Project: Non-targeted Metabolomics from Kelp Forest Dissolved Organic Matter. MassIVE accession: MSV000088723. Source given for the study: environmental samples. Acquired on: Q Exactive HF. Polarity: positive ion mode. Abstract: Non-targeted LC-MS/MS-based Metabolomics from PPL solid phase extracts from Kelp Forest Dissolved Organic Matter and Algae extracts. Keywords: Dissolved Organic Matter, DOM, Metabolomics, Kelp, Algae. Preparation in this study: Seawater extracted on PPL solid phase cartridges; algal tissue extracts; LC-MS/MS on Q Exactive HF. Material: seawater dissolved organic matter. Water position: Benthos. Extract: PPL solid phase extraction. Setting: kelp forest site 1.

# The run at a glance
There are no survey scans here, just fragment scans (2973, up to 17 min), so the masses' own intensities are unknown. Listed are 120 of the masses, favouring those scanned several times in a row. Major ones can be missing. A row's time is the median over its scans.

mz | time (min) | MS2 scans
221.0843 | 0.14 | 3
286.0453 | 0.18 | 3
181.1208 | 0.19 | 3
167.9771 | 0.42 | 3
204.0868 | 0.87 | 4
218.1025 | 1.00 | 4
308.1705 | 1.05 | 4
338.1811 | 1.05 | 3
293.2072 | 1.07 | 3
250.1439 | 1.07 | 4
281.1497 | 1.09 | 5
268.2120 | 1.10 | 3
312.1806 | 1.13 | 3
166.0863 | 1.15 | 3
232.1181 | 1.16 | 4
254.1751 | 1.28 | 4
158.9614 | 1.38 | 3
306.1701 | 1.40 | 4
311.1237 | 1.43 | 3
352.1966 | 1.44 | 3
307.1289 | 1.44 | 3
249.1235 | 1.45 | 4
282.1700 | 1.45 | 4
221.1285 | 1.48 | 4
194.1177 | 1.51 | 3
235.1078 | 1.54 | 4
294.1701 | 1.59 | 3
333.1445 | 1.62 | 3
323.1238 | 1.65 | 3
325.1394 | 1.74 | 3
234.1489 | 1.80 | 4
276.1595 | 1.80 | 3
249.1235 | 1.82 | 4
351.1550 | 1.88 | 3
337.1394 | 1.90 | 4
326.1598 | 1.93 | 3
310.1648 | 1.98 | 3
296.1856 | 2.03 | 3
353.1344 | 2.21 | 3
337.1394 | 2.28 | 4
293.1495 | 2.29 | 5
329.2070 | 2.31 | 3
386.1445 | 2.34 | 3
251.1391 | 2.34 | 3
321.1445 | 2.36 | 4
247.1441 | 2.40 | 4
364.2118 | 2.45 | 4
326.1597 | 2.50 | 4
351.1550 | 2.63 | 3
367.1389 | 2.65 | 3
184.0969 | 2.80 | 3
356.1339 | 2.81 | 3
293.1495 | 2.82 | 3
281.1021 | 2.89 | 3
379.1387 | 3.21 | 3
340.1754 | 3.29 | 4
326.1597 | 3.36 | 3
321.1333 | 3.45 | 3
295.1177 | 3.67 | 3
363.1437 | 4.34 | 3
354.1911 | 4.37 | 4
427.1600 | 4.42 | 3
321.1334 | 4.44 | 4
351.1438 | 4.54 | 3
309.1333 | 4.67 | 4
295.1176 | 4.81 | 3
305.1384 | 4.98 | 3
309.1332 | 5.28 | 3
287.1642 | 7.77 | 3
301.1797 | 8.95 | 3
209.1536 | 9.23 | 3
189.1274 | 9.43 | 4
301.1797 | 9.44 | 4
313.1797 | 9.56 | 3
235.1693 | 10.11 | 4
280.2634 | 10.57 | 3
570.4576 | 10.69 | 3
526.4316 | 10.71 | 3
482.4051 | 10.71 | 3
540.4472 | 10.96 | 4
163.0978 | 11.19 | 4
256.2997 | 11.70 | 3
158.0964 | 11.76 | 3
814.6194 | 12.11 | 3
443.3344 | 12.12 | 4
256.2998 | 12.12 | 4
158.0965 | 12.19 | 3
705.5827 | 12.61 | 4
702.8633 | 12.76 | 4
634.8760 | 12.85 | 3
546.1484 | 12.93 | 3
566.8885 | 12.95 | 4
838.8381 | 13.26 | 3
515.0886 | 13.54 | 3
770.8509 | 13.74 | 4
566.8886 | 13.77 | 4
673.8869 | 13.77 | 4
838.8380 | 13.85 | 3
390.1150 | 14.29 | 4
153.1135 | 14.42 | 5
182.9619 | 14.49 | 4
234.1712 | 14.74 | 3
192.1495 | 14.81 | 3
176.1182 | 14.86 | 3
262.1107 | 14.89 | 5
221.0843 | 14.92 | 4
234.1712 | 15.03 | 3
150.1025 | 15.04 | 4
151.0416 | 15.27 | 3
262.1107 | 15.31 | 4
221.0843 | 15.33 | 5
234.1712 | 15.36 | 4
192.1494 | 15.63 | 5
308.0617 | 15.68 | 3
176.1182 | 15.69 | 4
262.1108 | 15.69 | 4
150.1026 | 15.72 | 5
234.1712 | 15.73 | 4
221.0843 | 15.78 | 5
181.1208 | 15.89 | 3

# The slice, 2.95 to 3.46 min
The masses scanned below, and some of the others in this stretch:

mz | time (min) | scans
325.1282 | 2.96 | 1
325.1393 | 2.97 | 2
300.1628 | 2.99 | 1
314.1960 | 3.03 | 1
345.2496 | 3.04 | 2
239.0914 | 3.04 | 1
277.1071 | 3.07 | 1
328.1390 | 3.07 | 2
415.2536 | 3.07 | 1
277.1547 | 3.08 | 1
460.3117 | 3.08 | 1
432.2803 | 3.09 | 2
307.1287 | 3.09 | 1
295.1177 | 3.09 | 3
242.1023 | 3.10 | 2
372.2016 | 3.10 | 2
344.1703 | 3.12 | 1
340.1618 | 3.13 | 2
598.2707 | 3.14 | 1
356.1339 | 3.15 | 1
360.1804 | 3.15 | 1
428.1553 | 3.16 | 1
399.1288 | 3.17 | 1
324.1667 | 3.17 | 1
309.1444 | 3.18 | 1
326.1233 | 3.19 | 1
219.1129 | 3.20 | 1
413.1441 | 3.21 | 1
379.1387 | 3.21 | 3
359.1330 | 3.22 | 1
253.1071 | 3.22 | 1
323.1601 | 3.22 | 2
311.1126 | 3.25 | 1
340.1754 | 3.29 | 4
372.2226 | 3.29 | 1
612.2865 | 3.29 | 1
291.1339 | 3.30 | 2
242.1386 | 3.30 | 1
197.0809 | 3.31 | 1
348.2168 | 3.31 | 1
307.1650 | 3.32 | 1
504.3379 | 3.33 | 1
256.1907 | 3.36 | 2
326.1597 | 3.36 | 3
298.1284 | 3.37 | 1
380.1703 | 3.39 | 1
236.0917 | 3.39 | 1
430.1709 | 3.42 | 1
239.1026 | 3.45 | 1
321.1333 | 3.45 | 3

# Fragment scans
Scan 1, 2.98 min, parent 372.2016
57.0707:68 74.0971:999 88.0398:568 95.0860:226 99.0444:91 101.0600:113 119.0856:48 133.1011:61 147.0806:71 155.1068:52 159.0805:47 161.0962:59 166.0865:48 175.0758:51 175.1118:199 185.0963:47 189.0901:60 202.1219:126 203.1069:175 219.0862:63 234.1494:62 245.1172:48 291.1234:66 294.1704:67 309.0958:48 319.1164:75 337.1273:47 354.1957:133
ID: Ion C18H30NO7+, likely [M+H]+ of C18H29NO7; structure open.

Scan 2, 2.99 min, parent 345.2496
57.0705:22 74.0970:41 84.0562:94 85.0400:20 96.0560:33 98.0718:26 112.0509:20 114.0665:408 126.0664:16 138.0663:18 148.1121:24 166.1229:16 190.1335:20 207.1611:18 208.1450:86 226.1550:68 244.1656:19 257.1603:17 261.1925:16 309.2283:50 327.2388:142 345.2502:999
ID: Ion C16H33N4O4+, likely [M+H]+ of C16H32N4O4; structure open.

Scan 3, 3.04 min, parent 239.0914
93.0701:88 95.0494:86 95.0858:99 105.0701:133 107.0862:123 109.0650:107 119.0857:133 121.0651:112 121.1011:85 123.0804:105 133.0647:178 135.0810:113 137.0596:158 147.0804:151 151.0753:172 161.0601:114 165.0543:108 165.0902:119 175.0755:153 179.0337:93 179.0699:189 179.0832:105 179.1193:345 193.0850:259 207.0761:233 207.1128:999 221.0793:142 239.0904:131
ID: Peaks explained: 179.0699 C10H11O3+, 151.0753 C9H11O2+, 137.0596 C8H9O2+, 133.0647 C9H9O+. Composition C12H15O5+; not identified further.

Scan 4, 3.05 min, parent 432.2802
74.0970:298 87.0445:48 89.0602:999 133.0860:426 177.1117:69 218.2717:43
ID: Assigned product ions: 177.1117 C8H17O4+, 133.0860 C6H13O3+, 89.0602 C4H9O2+, 87.0445 C4H7O2+. Composition C18H42NO10+; not identified further. Likely class: Organooxygen compounds.

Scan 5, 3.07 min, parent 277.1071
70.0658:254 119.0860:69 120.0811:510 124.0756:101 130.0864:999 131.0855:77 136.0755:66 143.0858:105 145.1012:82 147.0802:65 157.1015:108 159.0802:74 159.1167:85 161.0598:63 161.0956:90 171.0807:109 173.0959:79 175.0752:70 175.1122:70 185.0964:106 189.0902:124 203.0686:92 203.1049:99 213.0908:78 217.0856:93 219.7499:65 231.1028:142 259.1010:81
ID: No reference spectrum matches. Formula: undetermined. Neutral losses: CH2O2 to 231.1028. Small ions: 157.1015 C12H13+, 143.0858 C11H11+, 130.0864 C6H12NO2+, 124.0756 C7H10NO+, 120.0811 C8H10N+. Commonly read as 120.0811 (phenylalanine immonium), though other structures fit.

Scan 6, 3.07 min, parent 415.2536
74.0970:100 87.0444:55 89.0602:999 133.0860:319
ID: C18H38O10, seen as [M+H]+; assigned to Nonaethylene glycol, OCCOCCOCCOCCOCCOCCOCCOCCOCCO.
Ranked candidates for C18H38O10 [M+H]+: 0.90 Nonaethylene glycol, OCCOCCOCCOCCOCCOCCOCCOCCOCCO; 0.10 none of these

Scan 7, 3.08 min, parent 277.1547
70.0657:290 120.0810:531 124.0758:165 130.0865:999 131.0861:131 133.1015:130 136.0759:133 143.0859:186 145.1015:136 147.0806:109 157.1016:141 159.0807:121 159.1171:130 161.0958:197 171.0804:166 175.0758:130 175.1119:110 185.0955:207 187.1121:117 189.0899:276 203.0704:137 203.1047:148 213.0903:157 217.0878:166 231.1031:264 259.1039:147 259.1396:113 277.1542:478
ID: Ion C15H21N2O3+, likely [M+H]+ of C15H20N2O3; structure open. Likely class: Carboxylic acids and derivatives.

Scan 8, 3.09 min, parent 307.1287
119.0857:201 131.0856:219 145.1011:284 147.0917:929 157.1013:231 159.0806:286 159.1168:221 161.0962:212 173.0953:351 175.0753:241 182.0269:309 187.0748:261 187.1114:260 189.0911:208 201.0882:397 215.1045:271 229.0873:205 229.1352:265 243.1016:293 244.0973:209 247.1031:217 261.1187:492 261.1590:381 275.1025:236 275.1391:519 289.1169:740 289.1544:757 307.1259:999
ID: Best ion formula, uncertain: C15H19N2O5+. This spectrum alone may not be enough to confirm it.

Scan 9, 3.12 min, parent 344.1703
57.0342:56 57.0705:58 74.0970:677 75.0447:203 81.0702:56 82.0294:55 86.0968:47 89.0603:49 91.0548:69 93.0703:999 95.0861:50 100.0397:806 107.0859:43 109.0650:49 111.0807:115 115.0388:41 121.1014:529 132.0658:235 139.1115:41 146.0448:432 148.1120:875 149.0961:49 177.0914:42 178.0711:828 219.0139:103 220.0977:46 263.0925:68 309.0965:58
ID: Ion C16H26NO7+, likely [M+H]+ of C16H25NO7; structure open.
Ranked candidates for C16H25NO7 [M+H]+: 0.11 COC(=O)CC(O)C(NCC=C(C)CCC=C(C)C(=O)O)C(=O)O (in silico); 0.89 none of these

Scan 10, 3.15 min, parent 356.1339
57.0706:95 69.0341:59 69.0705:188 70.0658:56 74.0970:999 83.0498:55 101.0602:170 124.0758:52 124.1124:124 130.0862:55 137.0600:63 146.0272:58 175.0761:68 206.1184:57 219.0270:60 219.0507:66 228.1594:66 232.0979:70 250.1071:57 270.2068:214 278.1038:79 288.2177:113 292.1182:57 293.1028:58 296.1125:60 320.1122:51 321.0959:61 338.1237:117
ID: Fragments: 338.1237 C16H20NO7+, 124.1124 C8H14N+, 101.0602 C5H9O2+, 74.0970 C4H12N+, 69.0705 C5H9+, 57.0706 C4H9+. Best ion formula, uncertain: C16H22NO8+.

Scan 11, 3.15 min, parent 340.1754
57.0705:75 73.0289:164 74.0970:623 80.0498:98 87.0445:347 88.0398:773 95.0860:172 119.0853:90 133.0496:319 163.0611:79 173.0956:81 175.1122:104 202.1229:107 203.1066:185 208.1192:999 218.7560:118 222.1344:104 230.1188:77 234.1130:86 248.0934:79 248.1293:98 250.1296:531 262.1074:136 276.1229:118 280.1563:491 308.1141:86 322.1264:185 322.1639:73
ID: Composition C17H26NO6+; not identified further.

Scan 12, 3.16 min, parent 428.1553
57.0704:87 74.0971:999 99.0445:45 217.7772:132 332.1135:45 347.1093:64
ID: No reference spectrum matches. Formula: undetermined. Small ions: 74.0971 C4H12N+, 57.0704 C4H9+.

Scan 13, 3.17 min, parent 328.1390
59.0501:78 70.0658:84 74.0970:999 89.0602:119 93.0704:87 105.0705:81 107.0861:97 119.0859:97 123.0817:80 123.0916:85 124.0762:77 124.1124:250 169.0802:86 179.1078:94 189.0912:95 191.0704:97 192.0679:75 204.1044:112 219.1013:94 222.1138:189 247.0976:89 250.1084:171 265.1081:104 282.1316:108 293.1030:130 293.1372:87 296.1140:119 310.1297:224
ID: Composition C15H22NO7+; not identified further.

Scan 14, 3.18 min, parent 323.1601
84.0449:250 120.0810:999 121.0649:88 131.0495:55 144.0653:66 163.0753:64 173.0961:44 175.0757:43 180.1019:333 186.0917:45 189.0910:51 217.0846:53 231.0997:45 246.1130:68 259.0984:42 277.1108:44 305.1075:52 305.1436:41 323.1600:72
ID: Ion C16H23N2O5+, likely [M+H]+ of C16H22N2O5; structure open. Likely class: Carboxylic acids and derivatives.
Ranked candidates for C16H22N2O5 [M+H]+: 0.19 COC(=O)C(N)CCC(=O)NC(Cc1ccccc1)C(=O)OC (in silico); 0.81 none of these

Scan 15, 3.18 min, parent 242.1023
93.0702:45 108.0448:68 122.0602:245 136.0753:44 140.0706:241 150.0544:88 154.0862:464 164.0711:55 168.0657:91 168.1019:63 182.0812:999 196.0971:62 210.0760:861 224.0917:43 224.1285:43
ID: Ion C11H16NO5+, likely [M+H]+ of C11H15NO5; structure open.

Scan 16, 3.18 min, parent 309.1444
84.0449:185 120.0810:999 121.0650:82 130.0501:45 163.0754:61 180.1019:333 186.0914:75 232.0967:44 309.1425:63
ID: Ion C15H21N2O5+, likely [M+H]+ of C15H20N2O5; structure open. Likely class: Carboxylic acids and derivatives.
Ranked candidates for C15H20N2O5 [M+H]+: 0.23 COC(=O)C(Cc1ccccc1)NC(=O)CCC(N)C(=O)O (in silico); 0.77 none of these

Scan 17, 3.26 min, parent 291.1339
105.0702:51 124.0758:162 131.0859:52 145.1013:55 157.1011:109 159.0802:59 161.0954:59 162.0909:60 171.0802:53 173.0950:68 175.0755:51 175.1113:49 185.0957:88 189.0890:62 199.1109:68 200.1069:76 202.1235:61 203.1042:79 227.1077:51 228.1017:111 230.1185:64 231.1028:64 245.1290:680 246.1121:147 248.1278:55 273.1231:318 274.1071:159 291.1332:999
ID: Fragments: 273.1231 C15H17N2O3+, 245.1290 C14H17N2O2+. Composition C15H19N2O4+; not identified further.

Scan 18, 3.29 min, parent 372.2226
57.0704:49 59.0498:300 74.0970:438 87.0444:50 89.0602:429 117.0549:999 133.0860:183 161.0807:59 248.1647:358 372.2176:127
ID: Composition C15H34NO9+; not identified further. Likely class: Carboxylic acids and derivatives.

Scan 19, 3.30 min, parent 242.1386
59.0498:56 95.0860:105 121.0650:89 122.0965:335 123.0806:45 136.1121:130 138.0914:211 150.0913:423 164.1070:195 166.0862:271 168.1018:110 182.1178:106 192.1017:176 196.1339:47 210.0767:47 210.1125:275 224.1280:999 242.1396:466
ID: Peaks explained: 224.1280 C12H18NO3+, 150.0913 C9H12NO+, 122.0965 C8H12N+. Ion C12H20NO4+, likely [M+H]+ of C12H19NO4; structure open.

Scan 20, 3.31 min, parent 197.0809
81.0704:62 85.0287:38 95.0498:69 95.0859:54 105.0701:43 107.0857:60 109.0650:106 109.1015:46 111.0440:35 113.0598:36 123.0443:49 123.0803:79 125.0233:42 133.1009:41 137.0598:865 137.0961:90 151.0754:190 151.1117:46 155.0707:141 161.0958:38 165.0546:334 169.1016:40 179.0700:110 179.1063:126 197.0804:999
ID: Composition C10H13O4+; not identified further.

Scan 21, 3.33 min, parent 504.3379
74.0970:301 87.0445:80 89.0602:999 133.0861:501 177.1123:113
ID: Assigned product ions: 177.1123 C8H17O4+, 133.0861 C6H13O3+, 89.0602 C4H9O2+. Composition C22H50NO11+; not identified further.

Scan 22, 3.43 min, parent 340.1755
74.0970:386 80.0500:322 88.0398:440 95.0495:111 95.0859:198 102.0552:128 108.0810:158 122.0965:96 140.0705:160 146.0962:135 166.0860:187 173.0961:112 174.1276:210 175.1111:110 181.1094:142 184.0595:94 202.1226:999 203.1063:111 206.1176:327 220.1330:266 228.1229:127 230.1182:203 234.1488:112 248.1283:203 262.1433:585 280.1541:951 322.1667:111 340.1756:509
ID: Ion C17H26NO6+, likely [M+H]+ of C17H25NO6; structure open.

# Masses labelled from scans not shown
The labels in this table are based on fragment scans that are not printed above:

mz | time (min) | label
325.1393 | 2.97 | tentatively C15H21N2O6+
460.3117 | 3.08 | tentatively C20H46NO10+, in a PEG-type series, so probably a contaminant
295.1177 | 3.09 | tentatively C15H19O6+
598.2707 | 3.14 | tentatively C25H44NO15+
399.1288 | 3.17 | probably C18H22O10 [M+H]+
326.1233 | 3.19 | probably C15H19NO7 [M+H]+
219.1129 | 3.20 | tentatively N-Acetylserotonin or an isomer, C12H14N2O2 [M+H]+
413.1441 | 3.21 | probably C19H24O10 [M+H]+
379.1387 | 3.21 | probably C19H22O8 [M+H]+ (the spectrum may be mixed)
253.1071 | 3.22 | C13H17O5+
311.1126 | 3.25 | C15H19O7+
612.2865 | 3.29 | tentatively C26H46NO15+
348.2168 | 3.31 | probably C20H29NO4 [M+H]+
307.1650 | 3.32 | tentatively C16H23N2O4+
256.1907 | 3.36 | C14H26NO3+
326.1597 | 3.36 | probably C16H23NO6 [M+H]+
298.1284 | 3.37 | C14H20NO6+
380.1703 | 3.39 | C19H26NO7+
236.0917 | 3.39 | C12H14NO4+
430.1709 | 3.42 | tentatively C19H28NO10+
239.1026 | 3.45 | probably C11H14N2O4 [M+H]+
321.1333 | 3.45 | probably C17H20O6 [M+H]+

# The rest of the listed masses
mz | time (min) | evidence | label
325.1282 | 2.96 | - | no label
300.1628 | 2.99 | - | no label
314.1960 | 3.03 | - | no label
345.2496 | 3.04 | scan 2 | probably C16H32N4O4 [M+H]+
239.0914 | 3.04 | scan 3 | probably C12H15O5+
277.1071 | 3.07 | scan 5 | no label
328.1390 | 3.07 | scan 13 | C15H22NO7+
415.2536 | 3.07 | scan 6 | Nonaethylene glycol, C18H38O10 [M+H]+, usually a lab contaminant
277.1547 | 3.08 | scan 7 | probably C15H20N2O3 [M+H]+
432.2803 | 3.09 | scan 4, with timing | probably [M+NH4]+ of the molecule that gives 415.2536 (Nonaethylene glycol), usually a lab contaminant
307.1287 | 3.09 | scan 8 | tentatively C15H19N2O5+
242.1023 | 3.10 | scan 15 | probably C11H15NO5 [M+H]+
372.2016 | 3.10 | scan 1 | probably C18H29NO7 [M+H]+
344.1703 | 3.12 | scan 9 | probably C16H25NO7 [M+H]+
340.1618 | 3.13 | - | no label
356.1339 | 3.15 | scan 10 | tentatively C16H22NO8+
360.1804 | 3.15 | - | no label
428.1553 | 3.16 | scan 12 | no label
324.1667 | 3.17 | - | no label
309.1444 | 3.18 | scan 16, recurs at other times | probably C15H20N2O5 [M+H]+ (perhaps background, or a peak's tail)
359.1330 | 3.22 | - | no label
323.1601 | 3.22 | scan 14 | probably C16H22N2O5 [M+H]+
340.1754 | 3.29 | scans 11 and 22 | probably C17H25NO6 [M+H]+
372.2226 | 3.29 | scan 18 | C15H34NO9+
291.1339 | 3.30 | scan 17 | C15H19N2O4+
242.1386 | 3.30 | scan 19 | probably C12H19NO4 [M+H]+
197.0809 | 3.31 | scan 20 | C10H13O4+
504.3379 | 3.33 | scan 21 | C22H50NO11+, in a PEG-type series, so probably a contaminant

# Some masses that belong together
- At 3.07 min, 2 masses probably come from one molecule, Nonaethylene glycol (C18H38O10), usually a lab contaminant: 415.2536 [M+H]+ and 432.2803 [M+NH4]+.